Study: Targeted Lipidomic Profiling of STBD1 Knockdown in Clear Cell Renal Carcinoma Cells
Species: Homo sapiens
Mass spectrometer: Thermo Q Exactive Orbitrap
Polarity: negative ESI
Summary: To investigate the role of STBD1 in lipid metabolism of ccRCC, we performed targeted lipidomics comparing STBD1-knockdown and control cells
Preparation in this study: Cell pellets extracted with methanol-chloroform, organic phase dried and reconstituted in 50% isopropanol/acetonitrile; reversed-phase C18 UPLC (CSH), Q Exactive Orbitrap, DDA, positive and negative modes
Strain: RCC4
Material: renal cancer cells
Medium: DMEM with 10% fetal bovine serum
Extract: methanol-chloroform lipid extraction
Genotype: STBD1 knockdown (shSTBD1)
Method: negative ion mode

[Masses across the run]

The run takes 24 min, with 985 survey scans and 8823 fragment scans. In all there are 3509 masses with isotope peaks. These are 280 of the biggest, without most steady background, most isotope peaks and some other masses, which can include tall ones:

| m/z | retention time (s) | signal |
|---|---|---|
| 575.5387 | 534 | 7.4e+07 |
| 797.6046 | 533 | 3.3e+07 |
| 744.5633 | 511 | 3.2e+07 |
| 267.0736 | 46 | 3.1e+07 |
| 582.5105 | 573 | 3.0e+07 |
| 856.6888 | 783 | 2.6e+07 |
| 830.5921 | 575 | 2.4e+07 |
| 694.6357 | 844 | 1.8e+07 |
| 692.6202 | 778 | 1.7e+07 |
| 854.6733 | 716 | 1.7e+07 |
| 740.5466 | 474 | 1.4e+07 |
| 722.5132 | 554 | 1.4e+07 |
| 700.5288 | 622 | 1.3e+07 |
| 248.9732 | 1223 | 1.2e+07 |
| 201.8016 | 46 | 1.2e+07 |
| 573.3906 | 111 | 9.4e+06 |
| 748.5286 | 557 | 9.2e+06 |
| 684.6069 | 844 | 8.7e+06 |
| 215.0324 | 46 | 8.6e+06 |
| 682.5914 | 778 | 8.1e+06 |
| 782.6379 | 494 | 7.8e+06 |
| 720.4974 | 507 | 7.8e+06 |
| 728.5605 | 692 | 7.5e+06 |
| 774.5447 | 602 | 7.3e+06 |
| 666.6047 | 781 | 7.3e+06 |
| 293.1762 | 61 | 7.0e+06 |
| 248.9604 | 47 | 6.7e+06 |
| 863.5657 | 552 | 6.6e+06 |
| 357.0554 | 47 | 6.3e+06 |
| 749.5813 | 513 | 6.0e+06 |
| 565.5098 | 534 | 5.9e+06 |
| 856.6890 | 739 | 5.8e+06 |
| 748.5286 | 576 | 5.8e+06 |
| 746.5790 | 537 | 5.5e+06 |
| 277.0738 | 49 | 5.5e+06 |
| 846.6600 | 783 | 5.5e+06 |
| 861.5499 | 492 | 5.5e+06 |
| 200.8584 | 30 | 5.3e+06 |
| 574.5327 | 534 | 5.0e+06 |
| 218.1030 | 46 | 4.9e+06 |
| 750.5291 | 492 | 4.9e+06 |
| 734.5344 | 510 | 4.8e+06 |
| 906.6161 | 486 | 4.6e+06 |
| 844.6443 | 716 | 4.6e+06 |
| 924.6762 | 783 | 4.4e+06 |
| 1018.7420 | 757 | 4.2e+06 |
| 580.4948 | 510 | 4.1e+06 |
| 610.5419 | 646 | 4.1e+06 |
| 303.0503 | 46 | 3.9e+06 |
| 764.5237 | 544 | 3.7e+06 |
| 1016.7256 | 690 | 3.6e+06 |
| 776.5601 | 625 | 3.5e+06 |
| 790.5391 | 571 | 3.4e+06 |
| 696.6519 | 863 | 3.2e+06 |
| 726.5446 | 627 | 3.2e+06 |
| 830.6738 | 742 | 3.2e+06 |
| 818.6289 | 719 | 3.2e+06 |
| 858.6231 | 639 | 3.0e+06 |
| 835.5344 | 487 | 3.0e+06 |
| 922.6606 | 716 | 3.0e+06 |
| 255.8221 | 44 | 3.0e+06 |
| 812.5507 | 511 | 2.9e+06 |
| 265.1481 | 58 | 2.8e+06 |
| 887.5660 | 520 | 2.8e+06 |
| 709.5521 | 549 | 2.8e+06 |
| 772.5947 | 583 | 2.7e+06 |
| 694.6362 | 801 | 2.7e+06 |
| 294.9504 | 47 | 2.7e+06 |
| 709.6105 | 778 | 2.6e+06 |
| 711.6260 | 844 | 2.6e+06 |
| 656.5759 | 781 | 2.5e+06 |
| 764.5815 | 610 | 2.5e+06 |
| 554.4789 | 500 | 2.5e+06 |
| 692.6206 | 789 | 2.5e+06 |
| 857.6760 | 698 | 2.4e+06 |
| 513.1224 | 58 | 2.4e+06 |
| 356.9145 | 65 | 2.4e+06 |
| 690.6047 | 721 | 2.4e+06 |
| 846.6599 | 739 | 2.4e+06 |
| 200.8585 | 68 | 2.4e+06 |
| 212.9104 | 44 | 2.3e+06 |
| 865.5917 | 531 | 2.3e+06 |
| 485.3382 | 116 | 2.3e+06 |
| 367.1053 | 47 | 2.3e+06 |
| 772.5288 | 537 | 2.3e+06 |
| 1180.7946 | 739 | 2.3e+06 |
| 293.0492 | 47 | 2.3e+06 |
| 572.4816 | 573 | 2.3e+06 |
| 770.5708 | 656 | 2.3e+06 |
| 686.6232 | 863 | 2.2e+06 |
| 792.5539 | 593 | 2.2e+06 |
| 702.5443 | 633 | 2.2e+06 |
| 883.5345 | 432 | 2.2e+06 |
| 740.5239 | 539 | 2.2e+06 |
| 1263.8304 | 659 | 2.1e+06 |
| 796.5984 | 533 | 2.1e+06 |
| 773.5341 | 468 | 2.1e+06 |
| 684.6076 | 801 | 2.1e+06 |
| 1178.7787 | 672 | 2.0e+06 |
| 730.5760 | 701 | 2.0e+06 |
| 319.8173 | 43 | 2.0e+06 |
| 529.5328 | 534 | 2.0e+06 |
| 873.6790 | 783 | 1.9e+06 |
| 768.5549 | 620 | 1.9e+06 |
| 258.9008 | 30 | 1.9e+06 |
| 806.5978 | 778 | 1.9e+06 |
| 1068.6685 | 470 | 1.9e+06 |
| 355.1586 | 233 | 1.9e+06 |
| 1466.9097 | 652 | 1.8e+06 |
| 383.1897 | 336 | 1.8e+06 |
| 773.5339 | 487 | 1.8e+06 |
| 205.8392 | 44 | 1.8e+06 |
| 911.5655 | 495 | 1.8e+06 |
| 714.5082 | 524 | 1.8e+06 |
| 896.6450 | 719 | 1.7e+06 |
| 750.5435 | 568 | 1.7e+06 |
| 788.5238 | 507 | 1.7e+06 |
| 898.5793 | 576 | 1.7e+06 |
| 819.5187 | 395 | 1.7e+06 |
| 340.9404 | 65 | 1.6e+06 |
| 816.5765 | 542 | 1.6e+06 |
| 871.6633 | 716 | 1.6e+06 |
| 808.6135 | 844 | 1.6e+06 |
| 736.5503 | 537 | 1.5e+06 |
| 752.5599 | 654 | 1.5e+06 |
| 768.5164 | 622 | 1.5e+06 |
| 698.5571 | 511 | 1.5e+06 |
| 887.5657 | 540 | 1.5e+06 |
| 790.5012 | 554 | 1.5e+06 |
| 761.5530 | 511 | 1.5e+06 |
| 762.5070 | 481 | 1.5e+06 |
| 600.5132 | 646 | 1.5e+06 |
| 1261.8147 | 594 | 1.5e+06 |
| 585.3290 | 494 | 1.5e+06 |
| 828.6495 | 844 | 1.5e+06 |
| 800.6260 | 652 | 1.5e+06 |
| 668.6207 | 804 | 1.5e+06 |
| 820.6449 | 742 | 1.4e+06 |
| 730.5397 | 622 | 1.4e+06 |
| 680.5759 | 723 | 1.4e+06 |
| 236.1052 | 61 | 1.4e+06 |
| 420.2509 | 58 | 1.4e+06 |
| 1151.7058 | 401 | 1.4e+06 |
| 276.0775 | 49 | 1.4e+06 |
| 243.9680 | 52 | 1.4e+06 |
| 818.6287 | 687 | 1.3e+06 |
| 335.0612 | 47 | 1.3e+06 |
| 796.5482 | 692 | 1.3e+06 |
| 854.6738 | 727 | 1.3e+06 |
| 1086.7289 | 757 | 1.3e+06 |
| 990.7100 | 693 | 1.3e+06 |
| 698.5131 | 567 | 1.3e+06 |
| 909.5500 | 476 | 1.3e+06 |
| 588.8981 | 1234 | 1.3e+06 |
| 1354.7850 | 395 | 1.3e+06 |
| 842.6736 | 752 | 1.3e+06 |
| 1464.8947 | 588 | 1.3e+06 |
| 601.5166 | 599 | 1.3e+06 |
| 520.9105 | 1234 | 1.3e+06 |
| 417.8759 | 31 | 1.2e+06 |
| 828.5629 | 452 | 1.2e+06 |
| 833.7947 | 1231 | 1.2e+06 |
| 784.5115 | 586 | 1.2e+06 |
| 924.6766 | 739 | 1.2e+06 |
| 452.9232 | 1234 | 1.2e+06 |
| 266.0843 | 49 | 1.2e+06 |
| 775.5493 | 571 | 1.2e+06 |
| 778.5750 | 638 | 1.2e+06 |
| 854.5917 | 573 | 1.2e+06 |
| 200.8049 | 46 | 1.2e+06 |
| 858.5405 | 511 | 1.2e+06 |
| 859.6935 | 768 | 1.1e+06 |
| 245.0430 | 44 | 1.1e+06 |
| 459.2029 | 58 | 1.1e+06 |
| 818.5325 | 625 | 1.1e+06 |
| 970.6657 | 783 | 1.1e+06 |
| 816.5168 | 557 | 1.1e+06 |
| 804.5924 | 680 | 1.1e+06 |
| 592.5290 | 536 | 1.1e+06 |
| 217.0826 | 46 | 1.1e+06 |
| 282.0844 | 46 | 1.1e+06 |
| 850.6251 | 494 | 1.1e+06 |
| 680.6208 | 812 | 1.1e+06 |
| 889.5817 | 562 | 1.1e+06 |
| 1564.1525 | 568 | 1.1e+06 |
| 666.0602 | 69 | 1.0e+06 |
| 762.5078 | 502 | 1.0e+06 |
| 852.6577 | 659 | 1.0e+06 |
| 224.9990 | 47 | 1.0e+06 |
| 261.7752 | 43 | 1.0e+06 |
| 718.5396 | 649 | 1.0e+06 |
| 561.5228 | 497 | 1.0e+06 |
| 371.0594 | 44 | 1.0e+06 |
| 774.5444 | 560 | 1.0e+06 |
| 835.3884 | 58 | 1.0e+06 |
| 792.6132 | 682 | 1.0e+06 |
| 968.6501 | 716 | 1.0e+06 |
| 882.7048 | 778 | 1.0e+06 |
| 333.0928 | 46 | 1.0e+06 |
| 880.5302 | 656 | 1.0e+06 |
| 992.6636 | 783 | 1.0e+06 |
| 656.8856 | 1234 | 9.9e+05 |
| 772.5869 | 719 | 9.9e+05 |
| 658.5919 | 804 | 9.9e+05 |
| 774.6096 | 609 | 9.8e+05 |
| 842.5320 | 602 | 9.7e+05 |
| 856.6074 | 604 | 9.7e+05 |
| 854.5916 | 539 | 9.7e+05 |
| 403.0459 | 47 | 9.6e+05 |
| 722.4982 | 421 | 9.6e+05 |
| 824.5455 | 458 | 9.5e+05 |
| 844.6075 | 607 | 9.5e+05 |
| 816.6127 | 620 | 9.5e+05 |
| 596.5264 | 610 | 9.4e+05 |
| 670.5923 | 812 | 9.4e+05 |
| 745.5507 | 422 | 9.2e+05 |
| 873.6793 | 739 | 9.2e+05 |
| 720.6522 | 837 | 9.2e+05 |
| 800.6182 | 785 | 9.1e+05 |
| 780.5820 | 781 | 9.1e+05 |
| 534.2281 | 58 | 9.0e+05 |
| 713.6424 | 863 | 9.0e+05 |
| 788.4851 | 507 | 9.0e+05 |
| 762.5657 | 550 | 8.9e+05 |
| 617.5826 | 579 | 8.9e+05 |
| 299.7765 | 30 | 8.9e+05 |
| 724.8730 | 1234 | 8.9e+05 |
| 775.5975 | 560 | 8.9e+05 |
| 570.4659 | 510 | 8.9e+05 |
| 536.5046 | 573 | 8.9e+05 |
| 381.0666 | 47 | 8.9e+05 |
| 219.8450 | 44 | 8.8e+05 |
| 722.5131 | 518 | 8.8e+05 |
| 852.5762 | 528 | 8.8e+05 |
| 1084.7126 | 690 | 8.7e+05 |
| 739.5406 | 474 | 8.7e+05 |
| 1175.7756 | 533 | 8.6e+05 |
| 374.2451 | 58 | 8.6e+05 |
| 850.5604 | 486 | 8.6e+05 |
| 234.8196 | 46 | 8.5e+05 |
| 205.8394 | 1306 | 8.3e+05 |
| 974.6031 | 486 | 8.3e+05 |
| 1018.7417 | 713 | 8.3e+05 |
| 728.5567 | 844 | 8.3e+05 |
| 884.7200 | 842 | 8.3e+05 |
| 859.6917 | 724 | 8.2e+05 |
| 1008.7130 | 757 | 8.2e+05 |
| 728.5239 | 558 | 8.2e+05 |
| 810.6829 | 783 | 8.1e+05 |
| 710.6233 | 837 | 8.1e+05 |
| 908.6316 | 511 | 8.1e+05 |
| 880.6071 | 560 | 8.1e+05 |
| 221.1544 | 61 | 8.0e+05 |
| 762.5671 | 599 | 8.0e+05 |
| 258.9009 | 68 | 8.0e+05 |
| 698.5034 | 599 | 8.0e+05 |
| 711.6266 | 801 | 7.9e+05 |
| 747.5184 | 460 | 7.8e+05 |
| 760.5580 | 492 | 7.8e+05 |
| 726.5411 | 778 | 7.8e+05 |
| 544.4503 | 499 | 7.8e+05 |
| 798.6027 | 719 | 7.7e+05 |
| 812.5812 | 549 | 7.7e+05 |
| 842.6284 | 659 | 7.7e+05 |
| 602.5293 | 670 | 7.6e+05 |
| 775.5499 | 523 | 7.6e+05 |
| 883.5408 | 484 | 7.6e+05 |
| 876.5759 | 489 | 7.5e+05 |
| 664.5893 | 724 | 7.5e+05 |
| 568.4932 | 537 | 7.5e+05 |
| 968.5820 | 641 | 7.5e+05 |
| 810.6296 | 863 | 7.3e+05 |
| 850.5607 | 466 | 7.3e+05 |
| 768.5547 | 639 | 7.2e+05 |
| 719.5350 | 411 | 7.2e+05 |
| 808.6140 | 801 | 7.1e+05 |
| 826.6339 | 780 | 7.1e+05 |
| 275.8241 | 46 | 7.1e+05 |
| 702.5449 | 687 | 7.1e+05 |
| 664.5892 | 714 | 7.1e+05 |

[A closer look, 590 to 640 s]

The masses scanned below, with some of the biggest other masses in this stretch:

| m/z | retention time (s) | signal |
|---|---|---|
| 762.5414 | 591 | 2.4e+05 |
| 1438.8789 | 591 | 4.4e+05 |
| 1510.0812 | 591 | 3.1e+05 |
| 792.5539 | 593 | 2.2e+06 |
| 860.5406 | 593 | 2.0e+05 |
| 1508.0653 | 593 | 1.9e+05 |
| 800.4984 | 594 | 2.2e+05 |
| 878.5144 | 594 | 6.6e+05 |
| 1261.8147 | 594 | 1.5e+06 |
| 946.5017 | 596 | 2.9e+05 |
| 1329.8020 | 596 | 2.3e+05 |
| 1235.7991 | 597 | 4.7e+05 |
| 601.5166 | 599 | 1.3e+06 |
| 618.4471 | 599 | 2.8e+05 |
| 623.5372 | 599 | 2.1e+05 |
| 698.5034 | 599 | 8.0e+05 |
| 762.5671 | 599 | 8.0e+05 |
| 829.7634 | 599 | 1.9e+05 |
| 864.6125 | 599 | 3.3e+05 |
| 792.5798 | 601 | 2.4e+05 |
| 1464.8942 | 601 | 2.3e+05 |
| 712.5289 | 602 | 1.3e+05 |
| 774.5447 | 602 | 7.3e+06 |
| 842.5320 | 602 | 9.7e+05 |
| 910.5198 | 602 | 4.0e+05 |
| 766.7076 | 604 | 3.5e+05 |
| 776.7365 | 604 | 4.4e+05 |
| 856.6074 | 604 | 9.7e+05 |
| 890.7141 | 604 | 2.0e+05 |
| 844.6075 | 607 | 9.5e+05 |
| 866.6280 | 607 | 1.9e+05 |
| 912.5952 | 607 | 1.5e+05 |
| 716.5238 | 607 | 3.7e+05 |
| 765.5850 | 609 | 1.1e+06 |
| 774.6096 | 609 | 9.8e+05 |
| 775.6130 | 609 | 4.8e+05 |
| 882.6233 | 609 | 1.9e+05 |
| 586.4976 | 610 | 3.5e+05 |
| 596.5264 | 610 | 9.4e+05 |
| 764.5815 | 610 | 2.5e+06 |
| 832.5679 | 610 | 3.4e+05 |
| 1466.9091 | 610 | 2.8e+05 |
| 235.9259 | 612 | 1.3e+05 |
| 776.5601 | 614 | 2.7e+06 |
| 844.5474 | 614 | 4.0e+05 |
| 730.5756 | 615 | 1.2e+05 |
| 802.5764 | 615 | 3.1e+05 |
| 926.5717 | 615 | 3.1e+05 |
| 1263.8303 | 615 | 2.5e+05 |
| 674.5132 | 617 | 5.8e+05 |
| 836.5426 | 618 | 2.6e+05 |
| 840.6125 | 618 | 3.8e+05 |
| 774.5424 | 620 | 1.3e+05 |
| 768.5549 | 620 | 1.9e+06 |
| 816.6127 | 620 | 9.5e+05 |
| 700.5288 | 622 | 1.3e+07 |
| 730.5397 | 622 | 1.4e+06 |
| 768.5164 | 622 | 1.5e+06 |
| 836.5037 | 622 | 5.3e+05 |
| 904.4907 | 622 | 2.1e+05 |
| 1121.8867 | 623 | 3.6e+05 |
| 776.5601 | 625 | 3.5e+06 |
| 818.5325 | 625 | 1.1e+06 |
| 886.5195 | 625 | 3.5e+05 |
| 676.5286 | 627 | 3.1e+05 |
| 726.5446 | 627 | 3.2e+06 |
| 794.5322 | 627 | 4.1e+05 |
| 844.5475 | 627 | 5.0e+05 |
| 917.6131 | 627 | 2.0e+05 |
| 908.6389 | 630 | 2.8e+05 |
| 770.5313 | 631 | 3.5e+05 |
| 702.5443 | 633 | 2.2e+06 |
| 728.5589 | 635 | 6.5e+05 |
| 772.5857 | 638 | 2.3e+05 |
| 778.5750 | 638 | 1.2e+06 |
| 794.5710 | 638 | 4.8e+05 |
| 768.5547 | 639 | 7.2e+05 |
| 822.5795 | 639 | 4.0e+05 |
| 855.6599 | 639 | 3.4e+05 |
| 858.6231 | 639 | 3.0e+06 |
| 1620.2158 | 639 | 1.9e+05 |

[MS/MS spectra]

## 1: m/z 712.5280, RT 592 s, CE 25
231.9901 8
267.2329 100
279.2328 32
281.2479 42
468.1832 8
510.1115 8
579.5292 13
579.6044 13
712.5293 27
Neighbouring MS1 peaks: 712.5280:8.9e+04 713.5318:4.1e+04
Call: Ion formula probably C40H75NO7P-.
Assigned peaks:
267.2329 C17H31O2-
279.2328 C18H31O2-
281.2479 C18H33O2-
712.5293 C40H75NO7P- precursor

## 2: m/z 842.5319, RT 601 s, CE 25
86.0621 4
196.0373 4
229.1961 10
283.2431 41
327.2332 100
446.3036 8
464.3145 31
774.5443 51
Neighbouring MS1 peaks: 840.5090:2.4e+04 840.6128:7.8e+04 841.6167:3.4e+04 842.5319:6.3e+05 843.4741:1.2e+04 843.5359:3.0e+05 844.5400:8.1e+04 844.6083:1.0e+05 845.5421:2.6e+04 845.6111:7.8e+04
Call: Tentatively the lipid PE O-40:7 (C45H78NO7P, [M-H+HCOONa]-). This ion alone may not settle the call. Estimated probability 0.53.
Assigned peaks:
229.1961 C17H25-
283.2431 C21H31-
327.2332 C22H31O2-
774.5443 C45H77NO7P-

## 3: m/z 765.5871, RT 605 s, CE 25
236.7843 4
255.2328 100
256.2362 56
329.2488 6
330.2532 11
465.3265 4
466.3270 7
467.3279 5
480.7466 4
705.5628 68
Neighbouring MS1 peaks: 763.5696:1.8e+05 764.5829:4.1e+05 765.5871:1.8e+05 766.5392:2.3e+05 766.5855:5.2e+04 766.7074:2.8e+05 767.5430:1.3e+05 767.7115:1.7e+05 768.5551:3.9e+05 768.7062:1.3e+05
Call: Ion formula probably C41H83NO9P-. The selected precursor is its M+1 isotope peak.

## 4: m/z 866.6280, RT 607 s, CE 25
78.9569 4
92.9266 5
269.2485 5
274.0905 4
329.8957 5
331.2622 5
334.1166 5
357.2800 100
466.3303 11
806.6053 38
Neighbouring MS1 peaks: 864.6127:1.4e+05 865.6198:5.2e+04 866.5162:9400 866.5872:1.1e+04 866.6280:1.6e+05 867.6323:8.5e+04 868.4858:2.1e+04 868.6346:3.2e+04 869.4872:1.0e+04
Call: Tentatively the lipid PC O-40:5 (C48H88NO7P, [M+HCOO]-). Estimated probability 0.63.
Assigned peaks:
269.2485 C17H33O2-
357.2800 C24H37O2-
466.3303 C23H49NO6P-
806.6053 C47H85NO7P-

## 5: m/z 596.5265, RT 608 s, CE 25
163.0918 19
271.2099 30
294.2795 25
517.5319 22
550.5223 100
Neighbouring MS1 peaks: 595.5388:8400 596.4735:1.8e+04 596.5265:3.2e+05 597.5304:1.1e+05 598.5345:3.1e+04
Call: The ion is C36H70NO5-.

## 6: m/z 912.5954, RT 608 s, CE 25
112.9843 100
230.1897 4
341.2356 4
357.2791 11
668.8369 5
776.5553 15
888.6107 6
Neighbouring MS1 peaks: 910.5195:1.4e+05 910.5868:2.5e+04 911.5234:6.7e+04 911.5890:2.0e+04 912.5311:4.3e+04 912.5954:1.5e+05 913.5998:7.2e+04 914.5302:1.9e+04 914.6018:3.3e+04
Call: Ion formula probably C47H88NNaO12P-. This ion alone may not settle the call.

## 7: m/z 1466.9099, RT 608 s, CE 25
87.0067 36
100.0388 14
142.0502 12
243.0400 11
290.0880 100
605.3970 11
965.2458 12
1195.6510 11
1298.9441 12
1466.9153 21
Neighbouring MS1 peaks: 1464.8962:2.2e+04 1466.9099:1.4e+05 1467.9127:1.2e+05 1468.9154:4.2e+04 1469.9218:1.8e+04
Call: Tentatively GM2 d20:1/22:0, CCCCCCCCCCCCCCCC=CC(O)C(COC1OC(CO)C(OC2OC(CO)C(OC3OC(CO)C(O)C(O)C3NC(C)=O)C(OC3(C(=O)O)CC(O)C(NC(C)=O)C(C(O)C(O)CO)O3)C2O)C(O)C1O)NC(=O)CCCCCCCCCCCCCCCCCCCCC or a related isomer (C73H133N3O26, [M-H]-). Estimated probability 0.51.
Assigned peaks:
142.0502 C6H8NO3-
290.0880 C11H16NO8-
1195.6510 C58H99O25-
1466.9153 C73H132N3O26- precursor

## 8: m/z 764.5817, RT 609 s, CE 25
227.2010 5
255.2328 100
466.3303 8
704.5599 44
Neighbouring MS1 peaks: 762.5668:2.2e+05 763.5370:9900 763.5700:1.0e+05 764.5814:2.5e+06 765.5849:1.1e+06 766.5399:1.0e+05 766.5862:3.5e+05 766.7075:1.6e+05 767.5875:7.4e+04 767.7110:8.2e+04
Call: C41H83NO9P-; most likely C40H82NO7P as [M+HCOO]-. No structure assigned. Estimated probability 0.98. Class: Glycerophospholipids.
Assigned peaks:
227.2010 C14H27O2-
255.2328 C16H31O2-
466.3303 C23H49NO6P-
704.5599 C39H79NO7P-

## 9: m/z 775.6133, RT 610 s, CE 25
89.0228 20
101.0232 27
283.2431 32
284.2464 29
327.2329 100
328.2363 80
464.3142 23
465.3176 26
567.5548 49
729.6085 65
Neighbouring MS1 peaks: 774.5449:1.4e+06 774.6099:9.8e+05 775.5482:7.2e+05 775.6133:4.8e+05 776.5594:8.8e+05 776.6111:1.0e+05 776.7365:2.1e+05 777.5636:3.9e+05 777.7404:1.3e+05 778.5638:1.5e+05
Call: The ion is C43H84NO10-. The selected precursor is its M+1 isotope peak. The spectrum may be mixed.

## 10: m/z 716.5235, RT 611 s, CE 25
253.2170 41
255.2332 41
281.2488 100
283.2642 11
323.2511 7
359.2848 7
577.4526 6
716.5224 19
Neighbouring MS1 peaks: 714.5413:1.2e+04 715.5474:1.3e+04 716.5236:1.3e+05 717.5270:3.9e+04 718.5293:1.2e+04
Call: C39H75NO8P-; most likely C39H76NO8P as [M-H]-. No structure assigned. Estimated probability 1.00. Class: Glycerophospholipids.
Assigned peaks:
253.2170 C16H29O2-
255.2332 C16H31O2-
281.2488 C18H33O2-
283.2642 C18H35O2-
716.5224 C39H75NO8P- precursor

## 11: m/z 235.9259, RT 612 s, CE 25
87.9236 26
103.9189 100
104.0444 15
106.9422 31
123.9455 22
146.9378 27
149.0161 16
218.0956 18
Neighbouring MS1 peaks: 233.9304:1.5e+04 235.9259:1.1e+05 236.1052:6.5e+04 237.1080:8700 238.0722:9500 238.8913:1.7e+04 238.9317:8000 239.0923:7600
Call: Likely inorganic or metal-containing ion. Estimated probability 0.80.

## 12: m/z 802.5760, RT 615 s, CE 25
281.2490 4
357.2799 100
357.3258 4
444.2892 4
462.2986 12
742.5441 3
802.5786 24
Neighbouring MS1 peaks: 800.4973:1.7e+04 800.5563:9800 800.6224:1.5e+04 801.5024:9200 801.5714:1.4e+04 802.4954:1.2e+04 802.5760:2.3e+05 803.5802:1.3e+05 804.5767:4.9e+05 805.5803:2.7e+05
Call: C47H81NO7P-; most likely C47H82NO7P as [M-H]-. No structure assigned. Estimated probability 0.96. Class: Glycerophospholipids.
Assigned peaks:
357.2799 C24H37O2-
444.2892 C23H43NO5P-
462.2986 C23H45NO6P-
802.5786 C47H81NO7P- precursor

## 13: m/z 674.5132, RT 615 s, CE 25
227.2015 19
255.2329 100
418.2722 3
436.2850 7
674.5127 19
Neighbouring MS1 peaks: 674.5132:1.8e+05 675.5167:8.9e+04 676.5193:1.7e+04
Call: C37H73NO7P-; most likely C37H74NO7P as [M-H]-. No structure assigned. Estimated probability 0.95. Class: Glycerophospholipids.
Assigned peaks:
227.2015 C14H27O2-
255.2329 C16H31O2-
674.5127 C37H73NO7P- precursor

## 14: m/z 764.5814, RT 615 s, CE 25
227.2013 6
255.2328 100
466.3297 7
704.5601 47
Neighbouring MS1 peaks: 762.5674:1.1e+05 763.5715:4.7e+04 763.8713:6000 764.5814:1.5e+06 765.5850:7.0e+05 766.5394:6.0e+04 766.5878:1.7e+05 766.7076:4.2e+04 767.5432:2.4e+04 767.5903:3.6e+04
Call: C41H83NO9P-; most likely C40H82NO7P as [M+HCOO]-. No structure assigned. Estimated probability 0.98. Class: Glycerophospholipids.
Assigned peaks:
227.2013 C14H27O2-
255.2328 C16H31O2-
466.3297 C23H49NO6P-
704.5601 C39H79NO7P-

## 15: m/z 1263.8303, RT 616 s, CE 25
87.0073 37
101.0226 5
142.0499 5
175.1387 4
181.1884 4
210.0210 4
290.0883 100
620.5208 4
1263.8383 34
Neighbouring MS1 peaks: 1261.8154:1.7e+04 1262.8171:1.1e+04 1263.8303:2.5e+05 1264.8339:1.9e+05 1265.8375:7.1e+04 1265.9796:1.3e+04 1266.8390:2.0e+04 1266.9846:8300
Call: C65H119N2O21-; most likely C65H120N2O21 as [M-H]-. No structure assigned. Estimated probability 0.91. Class: Sphingolipids.
Chance of each structure for C65H120N2O21 [M-H]-:
0.28 GM3 d18:1/24:0, CCCCCCCCCCCCCC=CC(O)C(COC1OC(CO)C(OC2OC(CO)C(O)C(OC3(C(=O)O)CC(O)C(NC(C)=O)C(C(O)C(O)CO)O3)C2O)C(O)C1O)NC(=O)CCCCCCCCCCCCCCCCCCCCCCC
0.10 GM3 d20:1/22:0, CCCCCCCCCCCCCCCC=CC(O)C(COC1OC(CO)C(OC2OC(CO)C(O)C(OC3(C(=O)O)CC(O)C(NC(C)=O)C(C(O)C(O)CO)O3)C2O)C(O)C1O)NC(=O)CCCCCCCCCCCCCCCCCCCCC
0.62 something else
Assigned peaks:
290.0883 C11H16NO8-
1263.8383 C65H119N2O21- precursor

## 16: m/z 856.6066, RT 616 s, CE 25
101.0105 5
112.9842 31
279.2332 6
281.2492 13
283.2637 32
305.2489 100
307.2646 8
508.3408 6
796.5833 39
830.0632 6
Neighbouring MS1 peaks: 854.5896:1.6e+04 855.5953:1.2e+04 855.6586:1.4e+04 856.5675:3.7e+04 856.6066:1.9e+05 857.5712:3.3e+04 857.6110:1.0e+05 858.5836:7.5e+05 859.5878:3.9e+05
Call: The fragments point to phosphatidylcholine: PC 18:0_20:3, C46H86NO8P, [M+HCOO]-.
Assigned peaks:
279.2332 C18H31O2-
281.2492 C18H33O2-
283.2637 C18H35O2-
305.2489 C20H33O2-
307.2646 C20H35O2-
508.3408 C25H51NO7P-

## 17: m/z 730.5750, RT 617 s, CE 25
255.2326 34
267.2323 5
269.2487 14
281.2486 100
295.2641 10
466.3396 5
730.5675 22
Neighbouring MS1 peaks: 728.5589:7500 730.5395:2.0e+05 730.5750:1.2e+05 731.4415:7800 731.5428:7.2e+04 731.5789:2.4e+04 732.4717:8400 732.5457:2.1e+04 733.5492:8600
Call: [M-H]- of PE O-36:1, C41H82NO7P. Estimated probability 0.95.
Assigned peaks:
255.2326 C16H31O2-
267.2323 C17H31O2-
269.2487 C17H33O2-
281.2486 C18H33O2-
295.2641 C19H35O2-
730.5675 C41H81NO7P- precursor

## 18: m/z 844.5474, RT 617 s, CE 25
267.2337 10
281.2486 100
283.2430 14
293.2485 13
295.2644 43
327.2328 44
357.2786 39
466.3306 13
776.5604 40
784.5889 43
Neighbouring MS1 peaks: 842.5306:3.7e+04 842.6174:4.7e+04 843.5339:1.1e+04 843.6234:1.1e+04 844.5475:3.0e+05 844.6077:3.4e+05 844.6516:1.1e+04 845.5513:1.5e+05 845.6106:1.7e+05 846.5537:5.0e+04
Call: Likely the lipid PE O-40:6 (C45H80NO7P, [M-H+HCOONa]-). This ion alone may not settle the call. Estimated probability 0.85. The spectrum may be mixed.
Assigned peaks:
267.2337 C17H31O2-
281.2486 C18H33O2-
283.2430 C21H31-
293.2485 C19H33O2-
295.2644 C19H35O2-
327.2328 C22H31O2-
776.5604 C45H79NO7P-

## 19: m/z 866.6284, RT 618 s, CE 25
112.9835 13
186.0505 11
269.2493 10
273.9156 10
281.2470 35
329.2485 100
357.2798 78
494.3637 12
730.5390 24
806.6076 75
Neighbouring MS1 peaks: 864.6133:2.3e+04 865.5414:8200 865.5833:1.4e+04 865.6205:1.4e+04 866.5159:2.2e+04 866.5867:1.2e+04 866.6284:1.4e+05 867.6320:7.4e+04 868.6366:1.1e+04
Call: Tentatively the lipid PC O-40:5 (C48H88NO7P, [M+HCOO]-). Estimated probability 0.60.
Assigned peaks:
269.2493 C17H33O2-
329.2485 C22H33O2-
357.2798 C24H37O2-
730.5390 C40H77NO8P-
806.6076 C47H85NO7P-

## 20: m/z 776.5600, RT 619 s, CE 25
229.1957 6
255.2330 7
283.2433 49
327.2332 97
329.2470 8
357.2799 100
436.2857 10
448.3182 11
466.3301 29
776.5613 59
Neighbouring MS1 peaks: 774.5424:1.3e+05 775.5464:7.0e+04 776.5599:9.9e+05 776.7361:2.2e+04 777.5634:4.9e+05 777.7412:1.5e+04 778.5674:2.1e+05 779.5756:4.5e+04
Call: Comes out with scan 18, and the two masses fit one molecule, C45H80NO7P, as [M-H+HCOONa]- there and [M-H]- here. The ion is then C45H79NO7P-.
Assigned peaks:
229.1957 C17H25-
255.2330 C16H31O2-
283.2433 C21H31-
327.2332 C22H31O2-
357.2799 C24H37O2-
448.3182 C23H47NO5P-
466.3301 C23H49NO6P-
776.5613 C45H79NO7P- precursor

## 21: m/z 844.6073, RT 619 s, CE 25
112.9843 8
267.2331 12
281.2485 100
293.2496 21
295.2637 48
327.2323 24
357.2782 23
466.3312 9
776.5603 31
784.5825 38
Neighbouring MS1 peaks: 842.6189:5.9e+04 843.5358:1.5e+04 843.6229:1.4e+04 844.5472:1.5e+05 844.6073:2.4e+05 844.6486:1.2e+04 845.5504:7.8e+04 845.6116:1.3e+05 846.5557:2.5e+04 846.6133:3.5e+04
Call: The fragments point to phosphatidylcholine: PC 18:1_19:1, C45H86NO8P, [M+HCOO]-.
Assigned peaks:
267.2331 C17H31O2-
281.2485 C18H33O2-
295.2637 C19H35O2-
327.2323 C22H31O2-
466.3312 C23H49NO6P-
776.5603 C45H79NO7P-

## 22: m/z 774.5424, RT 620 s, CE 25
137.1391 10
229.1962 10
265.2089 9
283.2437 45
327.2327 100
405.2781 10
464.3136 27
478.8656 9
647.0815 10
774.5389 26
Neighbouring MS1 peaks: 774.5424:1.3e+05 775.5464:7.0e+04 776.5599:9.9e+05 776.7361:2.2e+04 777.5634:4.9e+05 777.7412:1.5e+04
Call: C45H77NO7P-; most likely C45H78NO7P as [M-H]-. No structure assigned. Estimated probability 0.95. Class: Glycerophospholipids.
Assigned peaks:
229.1962 C17H25-
283.2437 C21H31-
327.2327 C22H31O2-
405.2781 C21H42O5P-
464.3136 C23H47NO6P-
774.5389 C45H77NO7P- precursor

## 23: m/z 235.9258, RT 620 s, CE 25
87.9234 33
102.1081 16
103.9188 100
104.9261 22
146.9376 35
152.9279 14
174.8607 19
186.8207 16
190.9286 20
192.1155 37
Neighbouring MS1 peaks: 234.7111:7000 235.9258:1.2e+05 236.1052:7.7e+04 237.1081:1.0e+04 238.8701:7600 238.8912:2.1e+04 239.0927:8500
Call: Likely inorganic or metal-containing ion. Estimated probability 0.80.

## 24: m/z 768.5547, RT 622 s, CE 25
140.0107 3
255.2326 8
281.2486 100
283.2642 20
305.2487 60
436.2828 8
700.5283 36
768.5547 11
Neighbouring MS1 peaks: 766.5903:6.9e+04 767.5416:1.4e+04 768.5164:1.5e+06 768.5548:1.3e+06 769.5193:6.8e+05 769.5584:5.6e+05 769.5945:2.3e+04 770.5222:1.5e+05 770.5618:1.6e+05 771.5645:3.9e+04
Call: The ion is C43H79NO8P-. Estimated probability 1.00. Class: Glycerophospholipids.
Assigned peaks:
255.2326 C16H31O2-
281.2486 C18H33O2-
283.2642 C18H35O2-
305.2487 C20H33O2-
436.2828 C21H43NO6P-
700.5283 C39H75NO7P-
768.5547 C43H79NO8P- precursor

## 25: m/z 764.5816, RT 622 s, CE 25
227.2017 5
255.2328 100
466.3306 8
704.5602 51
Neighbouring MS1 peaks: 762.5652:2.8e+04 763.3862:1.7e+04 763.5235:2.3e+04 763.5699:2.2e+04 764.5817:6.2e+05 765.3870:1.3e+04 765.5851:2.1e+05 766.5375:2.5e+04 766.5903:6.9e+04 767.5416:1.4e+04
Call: C41H83NO9P-; most likely C40H82NO7P as [M+HCOO]-. No structure assigned. Estimated probability 0.98. Class: Glycerophospholipids.
Assigned peaks:
227.2017 C14H27O2-
255.2328 C16H31O2-
466.3306 C23H49NO6P-
704.5602 C39H79NO7P-

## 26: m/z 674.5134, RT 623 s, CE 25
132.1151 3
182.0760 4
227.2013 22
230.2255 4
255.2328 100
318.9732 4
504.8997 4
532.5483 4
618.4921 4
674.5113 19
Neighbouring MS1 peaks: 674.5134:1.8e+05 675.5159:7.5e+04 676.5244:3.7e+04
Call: Ion formula probably C37H73NO7P-. Estimated probability 0.81. Class: Glycerophospholipids.
Assigned peaks:
227.2013 C14H27O2-
255.2328 C16H31O2-
674.5113 C37H73NO7P- precursor

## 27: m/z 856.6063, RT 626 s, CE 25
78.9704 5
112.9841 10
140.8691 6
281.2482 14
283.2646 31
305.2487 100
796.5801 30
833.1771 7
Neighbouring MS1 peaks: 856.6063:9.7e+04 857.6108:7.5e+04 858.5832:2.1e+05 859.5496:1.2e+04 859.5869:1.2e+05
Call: C47H87NO10P-; most likely C46H86NO8P as [M+HCOO]-. No structure assigned. Estimated probability 0.98. Class: Glycerophospholipids.
Assigned peaks:
281.2482 C18H33O2-
283.2646 C18H35O2-
305.2487 C20H33O2-

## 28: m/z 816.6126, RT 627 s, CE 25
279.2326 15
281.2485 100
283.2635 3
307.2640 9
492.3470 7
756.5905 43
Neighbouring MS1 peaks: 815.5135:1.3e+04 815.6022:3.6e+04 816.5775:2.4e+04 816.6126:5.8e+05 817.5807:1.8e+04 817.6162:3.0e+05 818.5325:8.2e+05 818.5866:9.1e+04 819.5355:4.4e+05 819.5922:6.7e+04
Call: C45H87NO9P-; most likely C44H86NO7P as [M+HCOO]-. No structure assigned. Estimated probability 0.96. Class: Glycerophospholipids.
Assigned peaks:
279.2326 C18H31O2-
281.2485 C18H33O2-
307.2640 C20H35O2-
492.3470 C25H51NO6P-
756.5905 C43H83NO7P-

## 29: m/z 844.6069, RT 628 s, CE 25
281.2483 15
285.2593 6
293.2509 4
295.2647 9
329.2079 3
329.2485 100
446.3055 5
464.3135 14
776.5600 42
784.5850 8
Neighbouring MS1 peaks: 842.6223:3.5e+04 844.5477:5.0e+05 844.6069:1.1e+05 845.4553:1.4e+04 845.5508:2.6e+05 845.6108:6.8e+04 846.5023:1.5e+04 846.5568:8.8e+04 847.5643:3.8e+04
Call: The ion is C46H87NO10P-. Estimated probability 0.94. Class: Glycerophospholipids.
Assigned peaks:
281.2483 C18H33O2-
285.2593 C21H33-
295.2647 C19H35O2-
329.2485 C22H33O2-
446.3055 C30H40NO2-
464.3135 C23H47NO6P-
776.5600 C45H79NO7P-
784.5850 C44H83NO8P-

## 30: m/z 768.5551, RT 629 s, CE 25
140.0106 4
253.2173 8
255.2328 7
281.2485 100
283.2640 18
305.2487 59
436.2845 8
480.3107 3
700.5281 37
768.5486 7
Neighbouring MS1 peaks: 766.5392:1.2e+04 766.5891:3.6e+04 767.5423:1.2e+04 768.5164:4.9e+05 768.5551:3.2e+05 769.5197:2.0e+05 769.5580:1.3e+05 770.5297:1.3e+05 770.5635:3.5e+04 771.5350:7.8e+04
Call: C43H79NO8P-; most likely C43H80NO8P as [M-H]-. No structure assigned. Estimated probability 0.96. Class: Glycerophospholipids.
Assigned peaks:
253.2173 C16H29O2-
255.2328 C16H31O2-
281.2485 C18H33O2-
283.2640 C18H35O2-
305.2487 C20H33O2-
436.2845 C21H43NO6P-
700.5281 C39H75NO7P-
768.5486 C43H79NO8P- precursor

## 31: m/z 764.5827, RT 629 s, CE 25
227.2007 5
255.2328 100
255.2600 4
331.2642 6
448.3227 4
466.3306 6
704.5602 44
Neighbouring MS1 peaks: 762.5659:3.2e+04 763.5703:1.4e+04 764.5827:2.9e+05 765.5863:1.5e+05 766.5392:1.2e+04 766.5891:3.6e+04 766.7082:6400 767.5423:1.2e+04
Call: C41H83NO9P-; most likely C40H82NO7P as [M+HCOO]-. No structure assigned. Estimated probability 0.98. Class: Glycerophospholipids.
Assigned peaks:
227.2007 C14H27O2-
255.2328 C16H31O2-
331.2642 C22H35O2-
466.3306 C23H49NO6P-
704.5602 C39H79NO7P-

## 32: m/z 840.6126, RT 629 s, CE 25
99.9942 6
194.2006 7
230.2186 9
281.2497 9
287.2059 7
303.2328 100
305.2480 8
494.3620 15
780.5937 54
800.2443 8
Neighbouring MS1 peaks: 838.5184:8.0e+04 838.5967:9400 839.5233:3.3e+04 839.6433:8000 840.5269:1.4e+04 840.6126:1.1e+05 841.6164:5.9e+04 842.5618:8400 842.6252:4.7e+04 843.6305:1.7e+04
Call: C47H87NO9P-; most likely C46H86NO7P as [M+HCOO]-. No structure assigned. Estimated probability 0.95. Class: Glycerophospholipids.
Assigned peaks:
303.2328 C20H31O2-
305.2480 C20H33O2-
494.3620 C25H53NO6P-

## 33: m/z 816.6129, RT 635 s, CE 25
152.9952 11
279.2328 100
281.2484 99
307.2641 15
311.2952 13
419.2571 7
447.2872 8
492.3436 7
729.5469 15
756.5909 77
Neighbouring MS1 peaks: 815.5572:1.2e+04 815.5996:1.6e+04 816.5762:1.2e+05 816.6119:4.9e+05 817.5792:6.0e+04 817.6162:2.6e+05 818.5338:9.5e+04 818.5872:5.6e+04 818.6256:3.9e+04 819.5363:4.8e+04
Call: Tentatively the lipid PC O-36:2 (C44H86NO7P, [M+HCOO]-). Estimated probability 0.51.
Assigned peaks:
152.9952 C3H6O5P-
279.2328 C18H31O2-
281.2484 C18H33O2-
307.2641 C20H35O2-
311.2952 C20H39O2-
419.2571 C21H40O6P-
447.2872 C23H44O6P-
729.5469 C44H76NO5P-•
756.5909 C43H83NO7P-

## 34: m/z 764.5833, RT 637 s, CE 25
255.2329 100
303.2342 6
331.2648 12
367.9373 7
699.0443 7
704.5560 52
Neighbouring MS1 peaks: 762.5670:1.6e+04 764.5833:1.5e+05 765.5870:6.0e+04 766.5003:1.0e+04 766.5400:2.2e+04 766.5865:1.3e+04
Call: C41H83NO9P-; most likely C40H82NO7P as [M+HCOO]-. No structure assigned. Estimated probability 0.96. Class: Glycerophospholipids.
Assigned peaks:
255.2329 C16H31O2-
331.2648 C22H35O2-

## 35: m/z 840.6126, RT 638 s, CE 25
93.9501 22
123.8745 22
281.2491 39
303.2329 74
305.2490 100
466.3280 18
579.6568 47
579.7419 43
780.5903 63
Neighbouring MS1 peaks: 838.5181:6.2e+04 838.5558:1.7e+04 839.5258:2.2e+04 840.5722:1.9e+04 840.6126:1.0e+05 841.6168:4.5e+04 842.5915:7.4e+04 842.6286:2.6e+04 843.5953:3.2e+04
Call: Likely the lipid PC O-38:4 (C46H86NO7P, [M+HCOO]-). Estimated probability 0.81.
Assigned peaks:
281.2491 C18H33O2-
303.2329 C20H31O2-
305.2490 C20H33O2-
780.5903 C45H83NO7P-

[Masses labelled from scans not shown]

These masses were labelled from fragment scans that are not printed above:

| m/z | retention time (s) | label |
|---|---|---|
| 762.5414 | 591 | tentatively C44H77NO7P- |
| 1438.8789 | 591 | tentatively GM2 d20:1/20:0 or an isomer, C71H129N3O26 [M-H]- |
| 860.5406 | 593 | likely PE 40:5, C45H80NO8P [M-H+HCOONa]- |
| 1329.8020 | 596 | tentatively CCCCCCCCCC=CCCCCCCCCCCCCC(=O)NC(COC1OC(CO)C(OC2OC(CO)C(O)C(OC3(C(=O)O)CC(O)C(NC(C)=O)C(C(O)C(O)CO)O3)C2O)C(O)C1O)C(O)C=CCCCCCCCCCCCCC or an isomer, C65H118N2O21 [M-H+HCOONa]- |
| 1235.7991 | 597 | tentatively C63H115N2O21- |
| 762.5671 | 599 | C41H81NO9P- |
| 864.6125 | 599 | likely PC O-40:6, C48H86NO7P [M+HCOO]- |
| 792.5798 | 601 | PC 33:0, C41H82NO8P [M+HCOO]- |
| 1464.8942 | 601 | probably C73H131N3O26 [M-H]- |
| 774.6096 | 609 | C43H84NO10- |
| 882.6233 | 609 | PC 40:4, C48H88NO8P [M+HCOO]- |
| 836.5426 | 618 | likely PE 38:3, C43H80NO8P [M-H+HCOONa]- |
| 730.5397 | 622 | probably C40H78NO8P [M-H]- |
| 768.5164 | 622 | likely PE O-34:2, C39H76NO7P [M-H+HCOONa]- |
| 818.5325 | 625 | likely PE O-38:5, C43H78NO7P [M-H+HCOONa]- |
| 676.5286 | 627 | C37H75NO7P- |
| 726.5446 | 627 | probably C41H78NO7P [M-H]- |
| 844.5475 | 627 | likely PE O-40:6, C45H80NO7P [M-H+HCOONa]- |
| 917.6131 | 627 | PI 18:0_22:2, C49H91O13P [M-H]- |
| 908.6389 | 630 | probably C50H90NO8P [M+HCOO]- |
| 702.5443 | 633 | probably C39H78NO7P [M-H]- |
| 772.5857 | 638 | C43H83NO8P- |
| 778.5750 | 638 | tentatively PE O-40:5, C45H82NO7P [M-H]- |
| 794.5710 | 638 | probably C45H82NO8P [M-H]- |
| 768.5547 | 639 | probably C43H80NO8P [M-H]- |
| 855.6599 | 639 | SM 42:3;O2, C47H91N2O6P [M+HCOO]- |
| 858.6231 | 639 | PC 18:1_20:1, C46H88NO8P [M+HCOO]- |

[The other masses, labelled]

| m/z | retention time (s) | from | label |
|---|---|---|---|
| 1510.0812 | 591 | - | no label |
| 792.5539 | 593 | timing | probably [M-H]- of the molecule that gives 860.5406 (likely PE 40:5) |
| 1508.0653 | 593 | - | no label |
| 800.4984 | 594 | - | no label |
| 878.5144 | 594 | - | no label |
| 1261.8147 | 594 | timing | probably [M-H]- of the molecule that gives 1329.8020 (C65H118N2O21) |
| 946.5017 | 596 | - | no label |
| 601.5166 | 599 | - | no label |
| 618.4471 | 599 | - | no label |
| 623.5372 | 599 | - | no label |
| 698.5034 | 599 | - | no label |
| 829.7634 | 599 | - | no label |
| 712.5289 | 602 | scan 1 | tentatively C40H75NO7P- |
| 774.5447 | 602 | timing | probably [M-H]- of the molecule that gives 842.5320 (tentatively PE O-40:7) |
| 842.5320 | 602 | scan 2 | tentatively PE O-40:7, C45H78NO7P [M-H+HCOONa]- |
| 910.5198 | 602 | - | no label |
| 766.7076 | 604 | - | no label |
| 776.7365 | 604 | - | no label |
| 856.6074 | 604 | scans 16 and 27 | PC 18:0_20:3, C46H86NO8P [M+HCOO]- |
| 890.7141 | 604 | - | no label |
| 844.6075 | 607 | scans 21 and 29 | PC 18:1_19:1, C45H86NO8P [M+HCOO]- |
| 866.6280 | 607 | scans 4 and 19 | tentatively PC O-40:5, C48H88NO7P [M+HCOO]- |
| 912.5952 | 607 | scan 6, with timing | probably [M+HCOO+HCOONa]- of the molecule that gives 844.6075 (PC 18:1_19:1) |
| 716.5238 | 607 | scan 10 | probably C39H76NO8P [M-H]- |
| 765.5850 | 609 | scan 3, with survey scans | probably an isotope peak of 764.5815 |
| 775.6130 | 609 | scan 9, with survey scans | probably an isotope peak of 774.6096 |
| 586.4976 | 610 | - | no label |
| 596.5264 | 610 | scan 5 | probably C36H70NO5- |
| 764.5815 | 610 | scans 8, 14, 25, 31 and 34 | probably C40H82NO7P [M+HCOO]- |
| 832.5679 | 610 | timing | probably [M+HCOO+HCOONa]- of the molecule that gives 764.5815 (C40H82NO7P) |
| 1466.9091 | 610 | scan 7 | tentatively GM2 d20:1/22:0 or an isomer, C73H133N3O26 [M-H]- |
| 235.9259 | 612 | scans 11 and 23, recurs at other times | probably an inorganic or metal-containing ion (perhaps background, or a peak's tail) |
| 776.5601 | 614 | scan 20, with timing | probably [M-H]- of the molecule that gives 844.5474 (likely PE O-40:6) |
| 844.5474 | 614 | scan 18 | likely PE O-40:6, C45H80NO7P [M-H+HCOONa]- (the spectrum may be mixed) |
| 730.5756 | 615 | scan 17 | PE O-36:1, C41H82NO7P [M-H]- |
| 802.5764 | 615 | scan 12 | probably C47H82NO7P [M-H]- |
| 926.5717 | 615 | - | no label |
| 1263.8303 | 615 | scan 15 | probably C65H120N2O21 [M-H]- |
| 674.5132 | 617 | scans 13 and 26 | probably C37H74NO7P [M-H]- |
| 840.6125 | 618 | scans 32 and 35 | likely PC O-38:4, C46H86NO7P [M+HCOO]- |
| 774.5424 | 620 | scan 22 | probably C45H78NO7P [M-H]- |
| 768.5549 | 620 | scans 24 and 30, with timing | probably [M-H]- of the molecule that gives 836.5426 (likely PE 38:3) |
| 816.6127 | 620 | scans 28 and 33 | tentatively PC O-36:2, C44H86NO7P [M+HCOO]- |
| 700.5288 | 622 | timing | probably [M-H]- of the molecule that gives 768.5164 (likely PE O-34:2) |
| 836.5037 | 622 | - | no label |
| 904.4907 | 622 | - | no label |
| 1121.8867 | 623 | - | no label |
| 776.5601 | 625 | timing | probably [M-H]- of the molecule that gives 844.5475 (likely PE O-40:6) |
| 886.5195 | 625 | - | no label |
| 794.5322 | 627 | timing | probably [M-H+HCOONa]- of the molecule that gives 726.5446 (C41H78NO7P) |
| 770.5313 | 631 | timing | probably [M-H+HCOONa]- of the molecule that gives 702.5443 (C39H78NO7P) |
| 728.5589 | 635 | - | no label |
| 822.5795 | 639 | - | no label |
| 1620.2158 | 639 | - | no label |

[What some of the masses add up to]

- At 593 s, 2 masses probably come from one molecule, likely PE 40:5 (C45H80NO8P): 860.5406 [M-H+HCOONa]- and 792.5539 [M-H]-.
- At 596 s, 2 masses probably come from one molecule, tentatively CCCCCCCCCC=CCCCCCCCCCCCCC(=O)NC(COC1OC(CO)C(OC2OC(CO)C(O)C(OC3(C(=O)O)CC(O)C(NC(C)=O)C(C(O)C(O)CO)O3)C2O)C(O)C1O)C(O)C=CCCCCCCCCCCCCC or an isomer (C65H118N2O21): 1329.8020 [M-H+HCOONa]- and 1261.8147 [M-H]-.
- At 602 s, 2 masses probably come from one molecule, tentatively PE O-40:7 (C45H78NO7P): 842.5320 [M-H+HCOONa]- and 774.5447 [M-H]-.
- At 607 s, 2 masses probably come from one molecule, PC 18:1_19:1 (C45H86NO8P): 844.6075 [M+HCOO]- and 912.5952 [M+HCOO+HCOONa]-.
- At 610 s, 2 masses probably come from one molecule, C40H82NO7P: 764.5815 [M+HCOO]- and 832.5679 [M+HCOO+HCOONa]-.
- At 614 s, 2 masses probably come from one molecule, likely PE O-40:6 (C45H80NO7P): 844.5474 [M-H+HCOONa]- and 776.5601 [M-H]-.
- At 618 s, 2 masses probably come from one molecule, likely PE 38:3 (C43H80NO8P): 836.5426 [M-H+HCOONa]- and 768.5549 [M-H]-.
- At 622 s, 2 masses probably come from one molecule, likely PE O-34:2 (C39H76NO7P): 768.5164 [M-H+HCOONa]- and 700.5288 [M-H]-.
- At 627 s, 2 masses probably come from one molecule, likely PE O-40:6 (C45H80NO7P): 844.5475 [M-H+HCOONa]- and 776.5601 [M-H]-.
- At 627 s, 2 masses probably come from one molecule, C41H78NO7P: 726.5446 [M-H]- and 794.5322 [M-H+HCOONa]-.
- At 633 s, 2 masses probably come from one molecule, C39H78NO7P: 702.5443 [M-H]- and 770.5313 [M-H+HCOONa]-.